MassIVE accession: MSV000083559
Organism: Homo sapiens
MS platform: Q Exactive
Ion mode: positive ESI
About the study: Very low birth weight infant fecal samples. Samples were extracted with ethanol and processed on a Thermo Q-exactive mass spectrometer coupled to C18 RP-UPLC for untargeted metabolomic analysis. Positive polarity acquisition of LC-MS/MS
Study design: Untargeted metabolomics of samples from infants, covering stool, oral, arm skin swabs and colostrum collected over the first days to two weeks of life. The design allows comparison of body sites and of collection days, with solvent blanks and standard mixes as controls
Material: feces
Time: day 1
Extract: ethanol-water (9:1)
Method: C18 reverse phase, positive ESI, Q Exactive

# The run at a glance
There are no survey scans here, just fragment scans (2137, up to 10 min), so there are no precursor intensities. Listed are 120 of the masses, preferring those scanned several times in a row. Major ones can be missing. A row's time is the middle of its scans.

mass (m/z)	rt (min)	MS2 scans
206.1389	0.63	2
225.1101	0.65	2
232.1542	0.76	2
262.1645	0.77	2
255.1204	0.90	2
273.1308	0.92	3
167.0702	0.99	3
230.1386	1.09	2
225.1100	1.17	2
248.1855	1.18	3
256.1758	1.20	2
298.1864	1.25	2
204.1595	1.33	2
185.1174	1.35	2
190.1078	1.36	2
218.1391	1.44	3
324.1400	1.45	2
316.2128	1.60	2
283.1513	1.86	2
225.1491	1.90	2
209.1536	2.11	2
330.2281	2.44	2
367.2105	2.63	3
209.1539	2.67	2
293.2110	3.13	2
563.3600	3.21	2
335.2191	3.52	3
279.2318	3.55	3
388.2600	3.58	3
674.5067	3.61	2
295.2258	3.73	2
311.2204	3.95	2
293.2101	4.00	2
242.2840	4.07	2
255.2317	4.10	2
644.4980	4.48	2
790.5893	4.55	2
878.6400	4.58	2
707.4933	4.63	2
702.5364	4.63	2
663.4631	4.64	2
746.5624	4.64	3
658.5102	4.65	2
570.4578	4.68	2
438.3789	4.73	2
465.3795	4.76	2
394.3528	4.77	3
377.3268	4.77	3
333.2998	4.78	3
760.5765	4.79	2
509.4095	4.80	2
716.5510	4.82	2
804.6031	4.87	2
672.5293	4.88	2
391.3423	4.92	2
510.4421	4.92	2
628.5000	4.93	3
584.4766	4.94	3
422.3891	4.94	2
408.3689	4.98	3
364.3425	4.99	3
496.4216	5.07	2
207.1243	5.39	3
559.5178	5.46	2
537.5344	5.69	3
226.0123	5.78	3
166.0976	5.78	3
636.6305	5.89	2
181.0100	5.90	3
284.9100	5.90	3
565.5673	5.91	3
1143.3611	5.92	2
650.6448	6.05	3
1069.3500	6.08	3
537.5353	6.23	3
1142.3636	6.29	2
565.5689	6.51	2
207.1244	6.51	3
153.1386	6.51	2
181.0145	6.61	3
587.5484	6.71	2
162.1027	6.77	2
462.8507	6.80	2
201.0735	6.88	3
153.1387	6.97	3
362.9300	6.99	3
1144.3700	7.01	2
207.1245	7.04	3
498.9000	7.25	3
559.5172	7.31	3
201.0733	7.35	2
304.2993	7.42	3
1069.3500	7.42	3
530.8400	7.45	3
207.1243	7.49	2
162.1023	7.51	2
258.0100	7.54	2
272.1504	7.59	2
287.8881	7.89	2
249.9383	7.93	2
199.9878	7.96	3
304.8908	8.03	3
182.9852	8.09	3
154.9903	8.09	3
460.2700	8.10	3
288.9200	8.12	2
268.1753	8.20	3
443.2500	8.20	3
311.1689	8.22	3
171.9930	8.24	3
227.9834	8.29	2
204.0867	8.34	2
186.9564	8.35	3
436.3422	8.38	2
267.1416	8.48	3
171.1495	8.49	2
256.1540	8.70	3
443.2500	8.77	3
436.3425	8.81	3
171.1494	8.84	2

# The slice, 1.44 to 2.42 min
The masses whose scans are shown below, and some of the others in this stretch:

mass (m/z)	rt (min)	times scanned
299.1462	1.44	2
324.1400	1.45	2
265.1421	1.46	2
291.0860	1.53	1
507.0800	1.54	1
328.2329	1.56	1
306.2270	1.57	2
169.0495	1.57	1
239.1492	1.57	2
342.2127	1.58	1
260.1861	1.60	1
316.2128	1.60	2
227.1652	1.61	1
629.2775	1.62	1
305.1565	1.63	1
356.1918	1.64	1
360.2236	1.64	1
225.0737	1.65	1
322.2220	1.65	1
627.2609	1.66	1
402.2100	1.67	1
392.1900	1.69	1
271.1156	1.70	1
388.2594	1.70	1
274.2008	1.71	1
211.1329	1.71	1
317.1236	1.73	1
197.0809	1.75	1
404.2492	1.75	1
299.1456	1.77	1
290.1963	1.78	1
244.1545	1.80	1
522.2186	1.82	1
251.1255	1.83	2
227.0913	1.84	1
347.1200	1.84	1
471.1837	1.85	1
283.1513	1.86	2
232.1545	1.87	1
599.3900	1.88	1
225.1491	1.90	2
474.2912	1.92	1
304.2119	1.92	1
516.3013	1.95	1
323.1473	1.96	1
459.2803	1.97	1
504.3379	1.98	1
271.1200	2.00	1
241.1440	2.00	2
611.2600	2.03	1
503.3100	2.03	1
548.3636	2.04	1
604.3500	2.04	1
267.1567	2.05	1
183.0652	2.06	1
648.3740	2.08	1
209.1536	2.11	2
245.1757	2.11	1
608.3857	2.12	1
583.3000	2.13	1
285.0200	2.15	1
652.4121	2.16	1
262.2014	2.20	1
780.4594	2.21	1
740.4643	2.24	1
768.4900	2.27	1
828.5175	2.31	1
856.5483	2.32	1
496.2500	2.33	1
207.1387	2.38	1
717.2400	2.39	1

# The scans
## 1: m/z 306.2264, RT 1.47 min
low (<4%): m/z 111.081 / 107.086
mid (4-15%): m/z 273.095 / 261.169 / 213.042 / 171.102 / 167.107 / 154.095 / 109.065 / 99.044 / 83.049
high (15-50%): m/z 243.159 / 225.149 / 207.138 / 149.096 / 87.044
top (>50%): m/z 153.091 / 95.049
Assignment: Best ion formula, uncertain: C15H32NO5+.
Peak assignments: 83.049: C5H7O+ | 87.044: C4H7O2+ | 95.049: C6H7O+ | 99.044: C5H7O2+ | 109.065: C7H9O+ | 149.096: C10H13O+ | 153.091: C9H13O2+ | 167.107: C10H15O2+ | 207.138: C13H19O2+ | 225.149: C13H21O3+ | 243.159: C13H23O4+ | 261.169: C13H25O5+ (loss of C2H7N)

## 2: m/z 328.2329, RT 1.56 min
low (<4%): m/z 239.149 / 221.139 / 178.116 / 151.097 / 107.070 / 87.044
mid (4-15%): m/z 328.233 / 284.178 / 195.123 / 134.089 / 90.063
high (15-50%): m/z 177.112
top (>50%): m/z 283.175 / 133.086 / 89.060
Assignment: [M+NH4]+ of C14H30O7; best candidate, uncertain: CCOCCOCCOCCOCCOCCOCCO. Likely class: Organooxygen compounds.
Peak assignments: 89.060: C4H9O2+ | 133.086: C6H13O3+ | 177.112: C8H17O4+ | 195.123: C8H19O5+ | 283.175: C12H27O7+ (loss of C2H7N) | 328.233: C14H34NO7+ (precursor)
Ranked candidates for C14H30O7 [M+NH4]+: CCOCCOCCOCCOCCOCCOCCO, p=0.63 | other, p=0.37

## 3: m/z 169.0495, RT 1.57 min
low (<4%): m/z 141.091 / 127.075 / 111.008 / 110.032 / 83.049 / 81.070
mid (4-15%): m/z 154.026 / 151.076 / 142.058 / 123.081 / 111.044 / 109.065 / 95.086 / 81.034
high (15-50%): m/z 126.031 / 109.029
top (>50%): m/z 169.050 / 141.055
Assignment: C8H9O4+; most likely C8H8O4 as [M+H]+. No structure assigned.
Peak assignments: 81.034: C5H5O+ (loss of C3H4O3) | 109.029: C6H5O2+ (loss of C2H4O2) | 111.044: C6H7O2+ (loss of C2H2O2) | 126.031: C6H6O3+• | 141.055: C7H9O3+ (loss of CO) | 169.050: C8H9O4+ (precursor)

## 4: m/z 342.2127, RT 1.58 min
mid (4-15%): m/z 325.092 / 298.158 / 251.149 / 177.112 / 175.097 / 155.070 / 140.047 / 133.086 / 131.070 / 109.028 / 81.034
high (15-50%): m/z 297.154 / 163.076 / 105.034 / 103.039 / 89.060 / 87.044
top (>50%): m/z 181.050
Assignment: Best ion formula, uncertain: C14H32NO8+.
Peak assignments: 81.034: C5H5O+ | 87.044: C4H7O2+ | 89.060: C4H9O2+ | 103.039: C4H7O3+ | 105.034: C7H5O+ | 109.028: C6H5O2+ | 131.070: C6H11O3+ | 133.086: C6H13O3+ | 155.070: C8H11O3+ | 163.076: C10H11O2+ | 175.097: C8H15O4+ | 177.112: C8H17O4+ | 181.050: C9H9O4+ | 251.149: C11H23O6+ (loss of C3H9NO2) | 297.154: C12H25O8+ (loss of C2H7N)

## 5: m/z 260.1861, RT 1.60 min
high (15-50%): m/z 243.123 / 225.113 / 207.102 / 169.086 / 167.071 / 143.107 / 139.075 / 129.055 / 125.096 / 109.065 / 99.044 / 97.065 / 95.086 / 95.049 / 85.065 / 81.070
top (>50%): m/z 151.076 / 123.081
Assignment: Best ion formula, uncertain: C13H26NO4+.
Peak assignments: 81.070: C6H9+ | 85.065: C5H9O+ | 95.049: C6H7O+ | 95.086: C7H11+ | 97.065: C6H9O+ | 99.044: C5H7O2+ | 109.065: C7H9O+ | 123.081: C8H11O+ | 125.096: C8H13O+ | 129.055: C6H9O3+ | 139.075: C8H11O2+ | 143.107: C8H15O2+

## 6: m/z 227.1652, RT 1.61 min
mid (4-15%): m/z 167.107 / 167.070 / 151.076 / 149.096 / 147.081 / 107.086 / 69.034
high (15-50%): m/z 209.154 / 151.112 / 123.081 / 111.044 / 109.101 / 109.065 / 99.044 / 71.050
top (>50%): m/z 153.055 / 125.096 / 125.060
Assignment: C13H23O3+; most likely C13H22O3 as [M+H]+. No structure assigned.
Peak assignments: 69.034: C4H5O+ | 71.050: C4H7O+ | 99.044: C5H7O2+ | 107.086: C8H11+ | 109.065: C7H9O+ | 109.101: C8H13+ | 111.044: C6H7O2+ | 123.081: C8H11O+ | 125.060: C7H9O2+ | 125.096: C8H13O+ | 147.081: C10H11O+ | 149.096: C10H13O+ | 151.112: C10H15O+ (loss of C3H8O2) | 167.107: C10H15O2+ (loss of C3H8O) | 209.154: C13H21O2+ (loss of H2O)

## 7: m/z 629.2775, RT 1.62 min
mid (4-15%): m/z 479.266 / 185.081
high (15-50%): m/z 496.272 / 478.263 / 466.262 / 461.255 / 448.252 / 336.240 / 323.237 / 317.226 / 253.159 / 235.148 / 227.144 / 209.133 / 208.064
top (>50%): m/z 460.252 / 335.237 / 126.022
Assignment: Best ion formula, uncertain: C26H49N2O11S2+.
Peak assignments: 126.022: C2H8NO3S+ | 185.081: C9H13O4+ | 208.064: C7H14NO4S+ | 227.144: C16H19O+ | 460.252: C22H38NO9+ | 478.263: C22H40NO10+ | 496.272: C22H42NO11+

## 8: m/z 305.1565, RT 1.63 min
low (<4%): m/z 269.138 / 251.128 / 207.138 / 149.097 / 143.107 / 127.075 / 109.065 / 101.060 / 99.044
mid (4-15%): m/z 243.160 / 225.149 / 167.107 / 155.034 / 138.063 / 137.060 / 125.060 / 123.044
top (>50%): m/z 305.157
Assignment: Ion formula C12H26NaO7+; adduct and structure open. Likely class: Organooxygen compounds. Another ion of the same compound would help confirm this.
Peak assignments: 99.044: C5H7O2+ | 101.060: C5H9O2+ | 109.065: C7H9O+ | 123.044: C7H7O2+ | 125.060: C7H9O2+ | 127.075: C7H11O2+ | 137.060: C8H9O2+ | 143.107: C8H15O2+ | 149.097: C10H13O+ | 167.107: C10H15O2+ | 305.157: C12H26NaO7+ (precursor)

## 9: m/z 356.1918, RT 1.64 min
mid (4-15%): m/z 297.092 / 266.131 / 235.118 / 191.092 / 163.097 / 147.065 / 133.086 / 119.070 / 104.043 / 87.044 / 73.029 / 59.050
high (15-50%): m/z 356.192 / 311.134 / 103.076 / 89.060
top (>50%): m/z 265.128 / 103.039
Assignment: [M+NH4]+ of C14H26O9; best candidate, uncertain: CCOC(=O)COCCOCCOCCOCCOCC(=O)O. Likely class: Carboxylic acids and derivatives.
Peak assignments: 59.050: C3H7O+ | 73.029: C3H5O2+ | 87.044: C4H7O2+ | 89.060: C4H9O2+ | 103.039: C4H7O3+ | 103.076: C5H11O2+ | 119.070: C5H11O3+ | 133.086: C6H13O3+ | 147.065: C6H11O4+ | 163.097: C7H15O4+ | 191.092: C8H15O5+ | 235.118: C10H19O6+ | 265.128: C11H21O7+ (loss of C3H9NO2) | 311.134: C12H23O9+ (loss of C2H7N) | 356.192: C14H30NO9+ (precursor)
Ranked candidates for C14H26O9 [M+NH4]+: CCOC(=O)COCCOCCOCCOCCOCC(=O)O, p=0.69 | other, p=0.31

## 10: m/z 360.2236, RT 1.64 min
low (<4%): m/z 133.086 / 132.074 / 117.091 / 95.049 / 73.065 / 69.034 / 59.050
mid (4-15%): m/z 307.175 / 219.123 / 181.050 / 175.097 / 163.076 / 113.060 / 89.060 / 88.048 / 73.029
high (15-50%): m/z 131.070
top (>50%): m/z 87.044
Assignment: Best ion formula, uncertain: C14H34NO9+.
Peak assignments: 73.029: C3H5O2+ | 87.044: C4H7O2+ | 89.060: C4H9O2+ | 113.060: C6H9O2+ | 131.070: C6H11O3+ | 163.076: C10H11O2+ | 175.097: C8H15O4+ | 181.050: C9H9O4+ | 307.175: C14H27O7+ (loss of 2 H2O + NH3)

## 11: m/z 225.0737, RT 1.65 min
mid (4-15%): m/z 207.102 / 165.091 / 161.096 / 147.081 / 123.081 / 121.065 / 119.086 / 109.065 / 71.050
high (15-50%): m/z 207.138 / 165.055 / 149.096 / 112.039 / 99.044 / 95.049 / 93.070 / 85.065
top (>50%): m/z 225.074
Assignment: C9H14NaO5+; most likely C9H14O5 as [M+Na]+. No structure assigned.
Peak assignments: 71.050: C4H7O+ | 85.065: C5H9O+ | 93.070: C7H9+ | 95.049: C6H7O+ | 99.044: C5H7O2+ | 109.065: C7H9O+ | 121.065: C8H9O+ | 123.081: C8H11O+ | 165.055: C9H9O3+ | 225.074: C9H14NaO5+ (precursor)

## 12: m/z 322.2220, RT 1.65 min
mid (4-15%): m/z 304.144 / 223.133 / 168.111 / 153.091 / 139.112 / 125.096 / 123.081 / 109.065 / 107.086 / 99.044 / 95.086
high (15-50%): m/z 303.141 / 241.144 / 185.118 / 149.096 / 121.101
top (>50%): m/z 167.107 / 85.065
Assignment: C15H32NO6+; most likely C15H28O6 as [M+NH4]+. No structure assigned.
Peak assignments: 85.065: C5H9O+ | 95.086: C7H11+ | 99.044: C5H7O2+ | 107.086: C8H11+ | 109.065: C7H9O+ | 121.101: C9H13+ | 123.081: C8H11O+ | 125.096: C8H13O+ | 139.112: C9H15O+ | 149.096: C10H13O+ | 153.091: C9H13O2+ | 167.107: C10H15O2+ | 223.133: C13H19O3+ | 241.144: C13H21O4+

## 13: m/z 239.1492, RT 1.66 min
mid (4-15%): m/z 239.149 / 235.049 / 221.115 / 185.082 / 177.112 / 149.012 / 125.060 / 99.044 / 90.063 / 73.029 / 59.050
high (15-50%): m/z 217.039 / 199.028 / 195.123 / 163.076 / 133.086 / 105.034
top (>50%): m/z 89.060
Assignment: C10H23O6+; most likely C10H22O6 as [M+H]+. No structure assigned.
Peak assignments: 59.050: C3H7O+ | 73.029: C3H5O2+ | 89.060: C4H9O2+ | 99.044: C5H7O2+ | 105.034: C7H5O+ | 125.060: C7H9O2+ | 133.086: C6H13O3+ | 177.112: C8H17O4+ (loss of C2H6O2) | 195.123: C8H19O5+ (loss of C2H4O) | 239.149: C10H23O6+ (precursor)
Ranked candidates for C10H22O6 [M+H]+: pentaethylene glycol, OCCOCCOCCOCCOCCO, p=0.43 | 4-[2-[2-(2-hydroxyethoxy)ethoxy]ethoxy]butane-1,3-diol, OCCOCCOCCOCC(O)CCO, p=0.03 | other, p=0.54

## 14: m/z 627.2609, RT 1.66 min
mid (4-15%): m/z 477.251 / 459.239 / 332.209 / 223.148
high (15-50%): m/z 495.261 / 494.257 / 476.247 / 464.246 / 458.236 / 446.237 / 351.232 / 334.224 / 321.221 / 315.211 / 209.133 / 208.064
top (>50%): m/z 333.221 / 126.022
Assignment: C26H47N2O11S2+; most likely C26H43NO11S2 as [M+NH4]+. No structure assigned.
Peak assignments: 126.022: C2H8NO3S+ | 208.064: C7H14NO4S+ | 464.246: C25H38NO5S+ | 476.247: C22H38NO10+ | 494.257: C22H40NO11+

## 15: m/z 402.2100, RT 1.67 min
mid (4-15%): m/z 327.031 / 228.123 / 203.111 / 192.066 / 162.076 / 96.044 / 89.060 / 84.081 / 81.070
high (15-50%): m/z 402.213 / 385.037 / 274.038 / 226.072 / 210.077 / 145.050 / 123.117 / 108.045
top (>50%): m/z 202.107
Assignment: Best ion formula, uncertain: C19H32NO8+. A better scan would help confirm this.
Peak assignments: 81.070: C6H9+ | 84.081: C5H10N+ | 89.060: C4H9O2+ | 96.044: C5H6NO+ | 108.045: C6H6NO+ | 123.117: C9H15+ | 145.050: C6H9O4+ | 162.076: C6H12NO4+ | 192.066: C10H10NO3+ | 202.107: C9H16NO4+ | 210.077: C10H12NO4+ | 226.072: C10H12NO5+ | 228.123: C11H18NO4+ | 402.213: C19H32NO8+ (precursor)
Ranked candidates for C19H31NO8 [M+H]+: CC1(C)CC(OC(=O)CCC(=O)O)CC(C)(C)N1CCOC(=O)CCC(=O)O (in silico), p=0.13 | other, p=0.87

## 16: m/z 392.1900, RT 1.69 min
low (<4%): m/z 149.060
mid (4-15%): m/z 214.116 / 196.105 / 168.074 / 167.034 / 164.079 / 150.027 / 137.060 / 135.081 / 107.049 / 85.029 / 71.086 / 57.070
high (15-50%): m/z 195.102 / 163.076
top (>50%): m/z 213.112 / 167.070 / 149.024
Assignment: Tentatively Dihydrosyringin, COc1cc(CCCO)cc(OC)c1OC1OC(CO)C(O)C(O)C1O or a related isomer (C17H26O9, [M+NH4]+). Likely class: Organooxygen compounds.
Peak assignments: 57.070: C4H9+ | 71.086: C5H11+ | 85.029: C4H5O2+ | 107.049: C7H7O+ | 135.081: C9H11O+ | 137.060: C8H9O2+ | 149.024: C8H5O3+ | 163.076: C10H11O2+ | 167.034: C8H7O4+ | 167.070: C9H11O3+ | 195.102: C11H15O3+ | 213.112: C11H17O4+

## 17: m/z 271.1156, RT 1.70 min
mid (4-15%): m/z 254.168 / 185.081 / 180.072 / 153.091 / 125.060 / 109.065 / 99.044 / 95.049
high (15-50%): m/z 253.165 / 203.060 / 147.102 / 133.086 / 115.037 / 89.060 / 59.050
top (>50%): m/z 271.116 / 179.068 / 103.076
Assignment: Best ion formula, uncertain: C13H19O6+. A better scan would help confirm this.
Peak assignments: 59.050: C3H7O+ | 89.060: C4H9O2+ | 95.049: C6H7O+ | 99.044: C5H7O2+ | 103.076: C5H11O2+ | 109.065: C7H9O+ | 125.060: C7H9O2+ | 133.086: C6H13O3+ | 147.102: C7H15O3+ | 153.091: C9H13O2+ | 185.081: C9H13O4+ (loss of C4H6O2) | 271.116: C13H19O6+ (precursor)
Ranked candidates for C13H18O6 [M+H]+: COC(=O)C1=COC(C)C(C=O)C1CC1OCCO1, p=0.14 | other, p=0.86

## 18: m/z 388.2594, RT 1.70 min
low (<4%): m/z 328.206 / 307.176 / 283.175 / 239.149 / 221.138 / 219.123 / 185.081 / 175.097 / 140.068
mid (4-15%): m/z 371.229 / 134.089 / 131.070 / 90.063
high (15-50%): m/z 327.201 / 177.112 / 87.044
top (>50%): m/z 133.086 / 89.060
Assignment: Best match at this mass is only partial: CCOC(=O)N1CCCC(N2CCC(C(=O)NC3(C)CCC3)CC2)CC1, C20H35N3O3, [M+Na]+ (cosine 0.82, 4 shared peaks). Fragments with one fitting formula: 89.060 C4H9O2+, 87.044 C4H7O2+.

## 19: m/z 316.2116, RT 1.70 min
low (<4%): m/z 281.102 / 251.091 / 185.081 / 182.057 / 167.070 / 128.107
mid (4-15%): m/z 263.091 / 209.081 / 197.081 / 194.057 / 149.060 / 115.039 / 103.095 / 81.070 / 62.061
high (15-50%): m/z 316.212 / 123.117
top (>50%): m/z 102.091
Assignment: C16H30NO5+; most likely C16H29NO5 as [M+H]+. No structure assigned.
Peak assignments: 62.061: C2H8NO+ | 81.070: C6H9+ | 102.091: C5H12NO+ | 115.039: C5H7O3+ | 123.117: C9H15+ | 149.060: C9H9O2+ | 316.212: C16H30NO5+ (precursor)
Ranked candidates for C16H29NO5 [M+H]+: COC(=O)CCC(=O)OCCN1C(C)(C)CC(O)CC1(C)C, p=0.13 | other, p=0.87

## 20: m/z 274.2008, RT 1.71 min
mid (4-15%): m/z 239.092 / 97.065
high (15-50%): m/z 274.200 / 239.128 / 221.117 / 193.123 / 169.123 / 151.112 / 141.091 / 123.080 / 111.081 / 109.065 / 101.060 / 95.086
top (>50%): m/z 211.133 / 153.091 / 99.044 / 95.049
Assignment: Best ion formula, uncertain: C14H28NO4+.
Peak assignments: 95.049: C6H7O+ | 95.086: C7H11+ | 97.065: C6H9O+ | 99.044: C5H7O2+ | 101.060: C5H9O2+ | 109.065: C7H9O+ | 111.081: C7H11O+ | 123.080: C8H11O+ | 141.091: C8H13O2+ | 169.123: C10H17O2+ | 193.123: C12H17O2+ | 211.133: C12H19O3+ | 274.200: C14H28NO4+ (precursor)

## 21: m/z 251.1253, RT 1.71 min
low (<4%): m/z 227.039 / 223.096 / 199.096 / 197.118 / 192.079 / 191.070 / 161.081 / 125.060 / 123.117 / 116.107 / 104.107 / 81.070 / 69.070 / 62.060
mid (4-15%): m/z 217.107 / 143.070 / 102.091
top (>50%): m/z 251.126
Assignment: C12H20NaO4+; most likely C12H20O4 as [M+Na]+. No structure assigned.

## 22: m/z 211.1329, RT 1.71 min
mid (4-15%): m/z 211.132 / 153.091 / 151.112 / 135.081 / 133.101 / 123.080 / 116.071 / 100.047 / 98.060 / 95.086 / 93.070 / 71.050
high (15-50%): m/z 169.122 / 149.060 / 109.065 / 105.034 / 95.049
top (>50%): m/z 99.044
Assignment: C12H19O3+; most likely C12H18O3 as [M+H]+. No structure assigned.
Peak assignments: 71.050: C4H7O+ | 93.070: C7H9+ | 95.049: C6H7O+ | 95.086: C7H11+ | 99.044: C5H7O2+ | 105.034: C7H5O+ | 109.065: C7H9O+ | 123.080: C8H11O+ (loss of C4H8O2) | 133.101: C10H13+ (loss of C2H6O3) | 135.081: C9H11O+ (loss of C3H8O2) | 149.060: C9H9O2+ | 151.112: C10H15O+ (loss of C2H4O2) | 153.091: C9H13O2+ (loss of C3H6O) | 169.122: C10H17O2+ (loss of C2H2O) | 211.132: C12H19O3+ (precursor)

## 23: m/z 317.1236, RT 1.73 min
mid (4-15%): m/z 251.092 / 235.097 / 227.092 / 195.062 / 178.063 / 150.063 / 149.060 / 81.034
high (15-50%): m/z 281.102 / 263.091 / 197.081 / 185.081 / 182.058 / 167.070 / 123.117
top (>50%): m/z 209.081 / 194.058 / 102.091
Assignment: C14H21O8+; most likely C14H20O8 as [M+H]+. No structure assigned.
Peak assignments: 81.034: C5H5O+ | 123.117: C9H15+ | 149.060: C9H9O2+ | 167.070: C9H11O3+ | 178.063: C10H10O3+• | 182.058: C9H10O4+• | 185.081: C9H13O4+ | 194.058: C10H10O4+• | 197.081: C10H13O4+ | 209.081: C11H13O4+ | 227.092: C11H15O5+ (loss of C3H6O3) | 235.097: C13H15O4+ | 251.092: C13H15O5+ | 263.091: C14H15O5+ (loss of 3 H2O) | 281.102: C14H17O6+ (loss of 2 H2O)

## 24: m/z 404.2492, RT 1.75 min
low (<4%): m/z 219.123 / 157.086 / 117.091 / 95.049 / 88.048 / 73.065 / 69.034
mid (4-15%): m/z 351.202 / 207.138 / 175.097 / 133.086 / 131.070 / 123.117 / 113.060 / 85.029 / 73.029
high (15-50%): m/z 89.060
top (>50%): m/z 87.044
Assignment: Best ion formula, uncertain: C16H38NO10+. Another ion of the same compound would help confirm this.
Peak assignments: 73.029: C3H5O2+ | 85.029: C4H5O2+ | 87.044: C4H7O2+ | 89.060: C4H9O2+ | 113.060: C6H9O2+ | 123.117: C9H15+ | 131.070: C6H11O3+ | 133.086: C6H13O3+ | 175.097: C8H15O4+ | 207.138: C13H19O2+ | 351.202: C16H31O8+ (loss of 2 H2O + NH3)

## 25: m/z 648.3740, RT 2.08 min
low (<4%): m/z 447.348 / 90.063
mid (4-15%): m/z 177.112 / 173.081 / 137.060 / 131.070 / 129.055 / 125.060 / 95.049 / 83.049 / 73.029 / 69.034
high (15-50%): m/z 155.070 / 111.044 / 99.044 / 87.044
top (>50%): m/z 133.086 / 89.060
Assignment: Ranked ion formulas (unconfirmed): C35H54NO10+, score 0.16. Fragments with one fitting formula: 89.060 C4H9O2+, 87.044 C4H7O2+, 73.029 C3H5O2+, 69.034 C4H5O+.

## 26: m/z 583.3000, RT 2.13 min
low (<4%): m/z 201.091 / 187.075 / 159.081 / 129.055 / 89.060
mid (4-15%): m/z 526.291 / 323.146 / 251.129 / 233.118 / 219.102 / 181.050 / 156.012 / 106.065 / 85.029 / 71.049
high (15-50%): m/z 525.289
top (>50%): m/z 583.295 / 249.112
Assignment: Fragments with one fitting formula: 85.029 C4H5O2+, 71.049 C4H7O+.

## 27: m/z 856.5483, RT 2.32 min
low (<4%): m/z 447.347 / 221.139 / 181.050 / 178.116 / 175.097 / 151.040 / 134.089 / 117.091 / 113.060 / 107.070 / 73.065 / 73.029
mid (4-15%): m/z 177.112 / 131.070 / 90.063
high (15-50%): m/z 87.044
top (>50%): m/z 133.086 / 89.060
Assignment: Best ion formula, uncertain: C38H82NO19+. Likely class: Organooxygen compounds.
Peak assignments: 87.044: C4H7O2+ | 89.060: C4H9O2+ | 131.070: C6H11O3+ | 133.086: C6H13O3+ | 177.112: C8H17O4+
Ranked candidates for C38H78O19 [M+NH4]+: CCC(CO)(COCCOCCOCCOCCOCCOCCOCCOCCO)COCCOCCOCCOCCOCCOCCOCCOCCO (in silico), p=0.08 | OCCOCCOCCOCCOCCOCCOCCOCCOCCCCOCCOCCOCCOCCOCCOCCOCCOCCOCCO, p=0.04 | other, p=0.88

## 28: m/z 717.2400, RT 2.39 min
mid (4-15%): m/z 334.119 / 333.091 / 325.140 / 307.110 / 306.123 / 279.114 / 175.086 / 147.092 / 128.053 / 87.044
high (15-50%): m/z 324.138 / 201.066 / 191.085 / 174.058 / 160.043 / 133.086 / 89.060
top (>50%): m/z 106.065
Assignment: Tentatively CC1(C)SC(CN(C(=O)O)C(=O)C(NC(=O)C(NC(=O)C(N)c2ccccc2)C2NC(C(=O)O)C(C)(C)S2)c2ccccc2)NC1C(=O)O or a related isomer (C32H40N6O9S2, [M+H]+). Likely class: Carboxylic acids and derivatives.
Peak assignments: 87.044: C4H7O2+ | 106.065: C7H8N+ | 128.053: C6H10NS+ | 147.092: C9H11N2+ | 160.043: C6H10NO2S+ | 174.058: C7H12NO2S+ | 175.086: C10H11N2O+ | 279.114: C17H15N2O2+
Ranked candidates for C32H40N6O9S2 [M+H]+: CC1(C)SC(CN(C(=O)O)C(=O)C(NC(=O)C(NC(=O)C(N)c2ccccc2)C2NC(C(=O)O)C(C)(C)S2)c2ccccc2)NC1C(=O)O, p=0.40 | CC1(C)SC(C(NC(=O)C(NC(=O)C(NC(=O)C(N)c2ccccc2)C2NC(C(=O)O)C(C)(C)S2)c2ccccc2)C(=O)O)NC1C(=O)O, p=0.16 | other, p=0.44

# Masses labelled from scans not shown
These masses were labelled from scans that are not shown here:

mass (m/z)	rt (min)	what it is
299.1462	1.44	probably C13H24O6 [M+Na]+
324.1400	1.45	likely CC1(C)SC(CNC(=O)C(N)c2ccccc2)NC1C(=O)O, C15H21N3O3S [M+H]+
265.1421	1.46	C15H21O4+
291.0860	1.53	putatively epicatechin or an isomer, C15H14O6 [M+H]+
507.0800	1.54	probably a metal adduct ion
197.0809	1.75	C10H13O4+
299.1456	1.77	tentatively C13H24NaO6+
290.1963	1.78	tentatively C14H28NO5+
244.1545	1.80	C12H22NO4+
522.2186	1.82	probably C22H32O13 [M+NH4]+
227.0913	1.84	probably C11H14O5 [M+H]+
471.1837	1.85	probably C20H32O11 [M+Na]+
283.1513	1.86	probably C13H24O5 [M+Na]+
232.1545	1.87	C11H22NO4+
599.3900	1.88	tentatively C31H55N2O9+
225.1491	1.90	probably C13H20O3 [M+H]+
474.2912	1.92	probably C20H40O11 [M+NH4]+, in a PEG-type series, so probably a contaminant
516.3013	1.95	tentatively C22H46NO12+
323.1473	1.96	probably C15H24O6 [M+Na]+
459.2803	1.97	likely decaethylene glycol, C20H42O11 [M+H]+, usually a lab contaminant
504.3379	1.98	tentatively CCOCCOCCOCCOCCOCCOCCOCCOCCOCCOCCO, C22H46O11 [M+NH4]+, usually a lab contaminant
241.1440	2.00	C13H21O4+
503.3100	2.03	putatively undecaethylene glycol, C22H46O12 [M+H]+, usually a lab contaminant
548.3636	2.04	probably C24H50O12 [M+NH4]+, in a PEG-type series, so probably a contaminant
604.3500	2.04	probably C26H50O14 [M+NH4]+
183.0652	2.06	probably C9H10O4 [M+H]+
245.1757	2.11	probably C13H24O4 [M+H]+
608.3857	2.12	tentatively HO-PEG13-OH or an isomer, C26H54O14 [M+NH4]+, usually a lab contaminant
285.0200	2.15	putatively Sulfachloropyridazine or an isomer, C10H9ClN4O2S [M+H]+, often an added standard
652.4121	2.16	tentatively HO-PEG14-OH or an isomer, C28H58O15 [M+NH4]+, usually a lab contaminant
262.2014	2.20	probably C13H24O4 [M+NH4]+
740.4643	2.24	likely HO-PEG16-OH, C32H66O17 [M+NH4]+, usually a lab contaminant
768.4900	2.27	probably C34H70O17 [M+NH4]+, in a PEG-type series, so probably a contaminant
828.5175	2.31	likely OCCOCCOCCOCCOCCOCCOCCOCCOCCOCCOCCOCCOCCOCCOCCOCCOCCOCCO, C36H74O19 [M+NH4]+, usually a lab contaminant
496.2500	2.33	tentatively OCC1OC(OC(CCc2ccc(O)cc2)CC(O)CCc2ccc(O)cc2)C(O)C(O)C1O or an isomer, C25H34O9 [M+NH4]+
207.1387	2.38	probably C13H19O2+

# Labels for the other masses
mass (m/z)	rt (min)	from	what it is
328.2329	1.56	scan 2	tentatively CCOCCOCCOCCOCCOCCOCCO, C14H30O7 [M+NH4]+, usually a lab contaminant
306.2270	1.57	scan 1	tentatively C15H32NO5+
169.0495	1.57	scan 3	probably C8H8O4 [M+H]+
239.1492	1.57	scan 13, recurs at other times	probably C10H22O6 [M+H]+ (perhaps background, or a peak's tail)
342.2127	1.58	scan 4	tentatively C14H32NO8+, in a PEG-type series, so probably a contaminant
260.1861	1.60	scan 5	tentatively C13H26NO4+
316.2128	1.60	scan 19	probably C16H29NO5 [M+H]+
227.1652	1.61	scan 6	probably C13H22O3 [M+H]+
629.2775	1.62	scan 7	tentatively C26H49N2O11S2+
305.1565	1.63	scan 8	probably C12H26NaO7+
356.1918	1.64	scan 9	tentatively CCOC(=O)COCCOCCOCCOCCOCC(=O)O, C14H26O9 [M+NH4]+, usually a lab contaminant
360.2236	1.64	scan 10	tentatively C14H34NO9+
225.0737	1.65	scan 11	probably C9H14O5 [M+Na]+
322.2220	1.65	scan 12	probably C15H28O6 [M+NH4]+
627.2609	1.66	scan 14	probably C26H43NO11S2 [M+NH4]+
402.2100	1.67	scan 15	tentatively C19H32NO8+
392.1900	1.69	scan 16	tentatively Dihydrosyringin or an isomer, C17H26O9 [M+NH4]+
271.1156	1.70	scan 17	tentatively C13H19O6+
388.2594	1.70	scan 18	no label
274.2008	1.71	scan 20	tentatively C14H28NO4+
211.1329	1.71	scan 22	probably C12H18O3 [M+H]+
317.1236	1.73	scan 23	probably C14H20O8 [M+H]+
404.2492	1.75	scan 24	tentatively C16H38NO10+
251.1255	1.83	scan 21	probably C12H20O4 [M+Na]+
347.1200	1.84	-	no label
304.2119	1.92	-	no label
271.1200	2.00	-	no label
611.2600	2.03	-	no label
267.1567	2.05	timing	probably [M+Na]+ of the molecule that gives 245.1757 (C13H24O4)
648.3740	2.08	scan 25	no label
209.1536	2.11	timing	probably [M+H-2H2O]+ of the molecule that gives 245.1757 (C13H24O4)
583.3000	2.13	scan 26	no label
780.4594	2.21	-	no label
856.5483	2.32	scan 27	tentatively C38H82NO19+, in a PEG-type series, so probably a contaminant
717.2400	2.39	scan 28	tentatively CC1(C)SC(CN(C(=O)O)C(=O)C(NC(=O)C(NC(=O)C(N)c2ccccc2)C2NC(C(=O)O)C(C)(C)S2)c2ccccc2)NC1C(=O)O or an isomer, C32H40N6O9S2 [M+H]+

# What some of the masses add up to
- At 2.11 min, 3 masses probably come from one molecule, C13H24O4: 245.1757 [M+H]+, 267.1567 [M+Na]+ and 209.1536 [M+H-2H2O]+.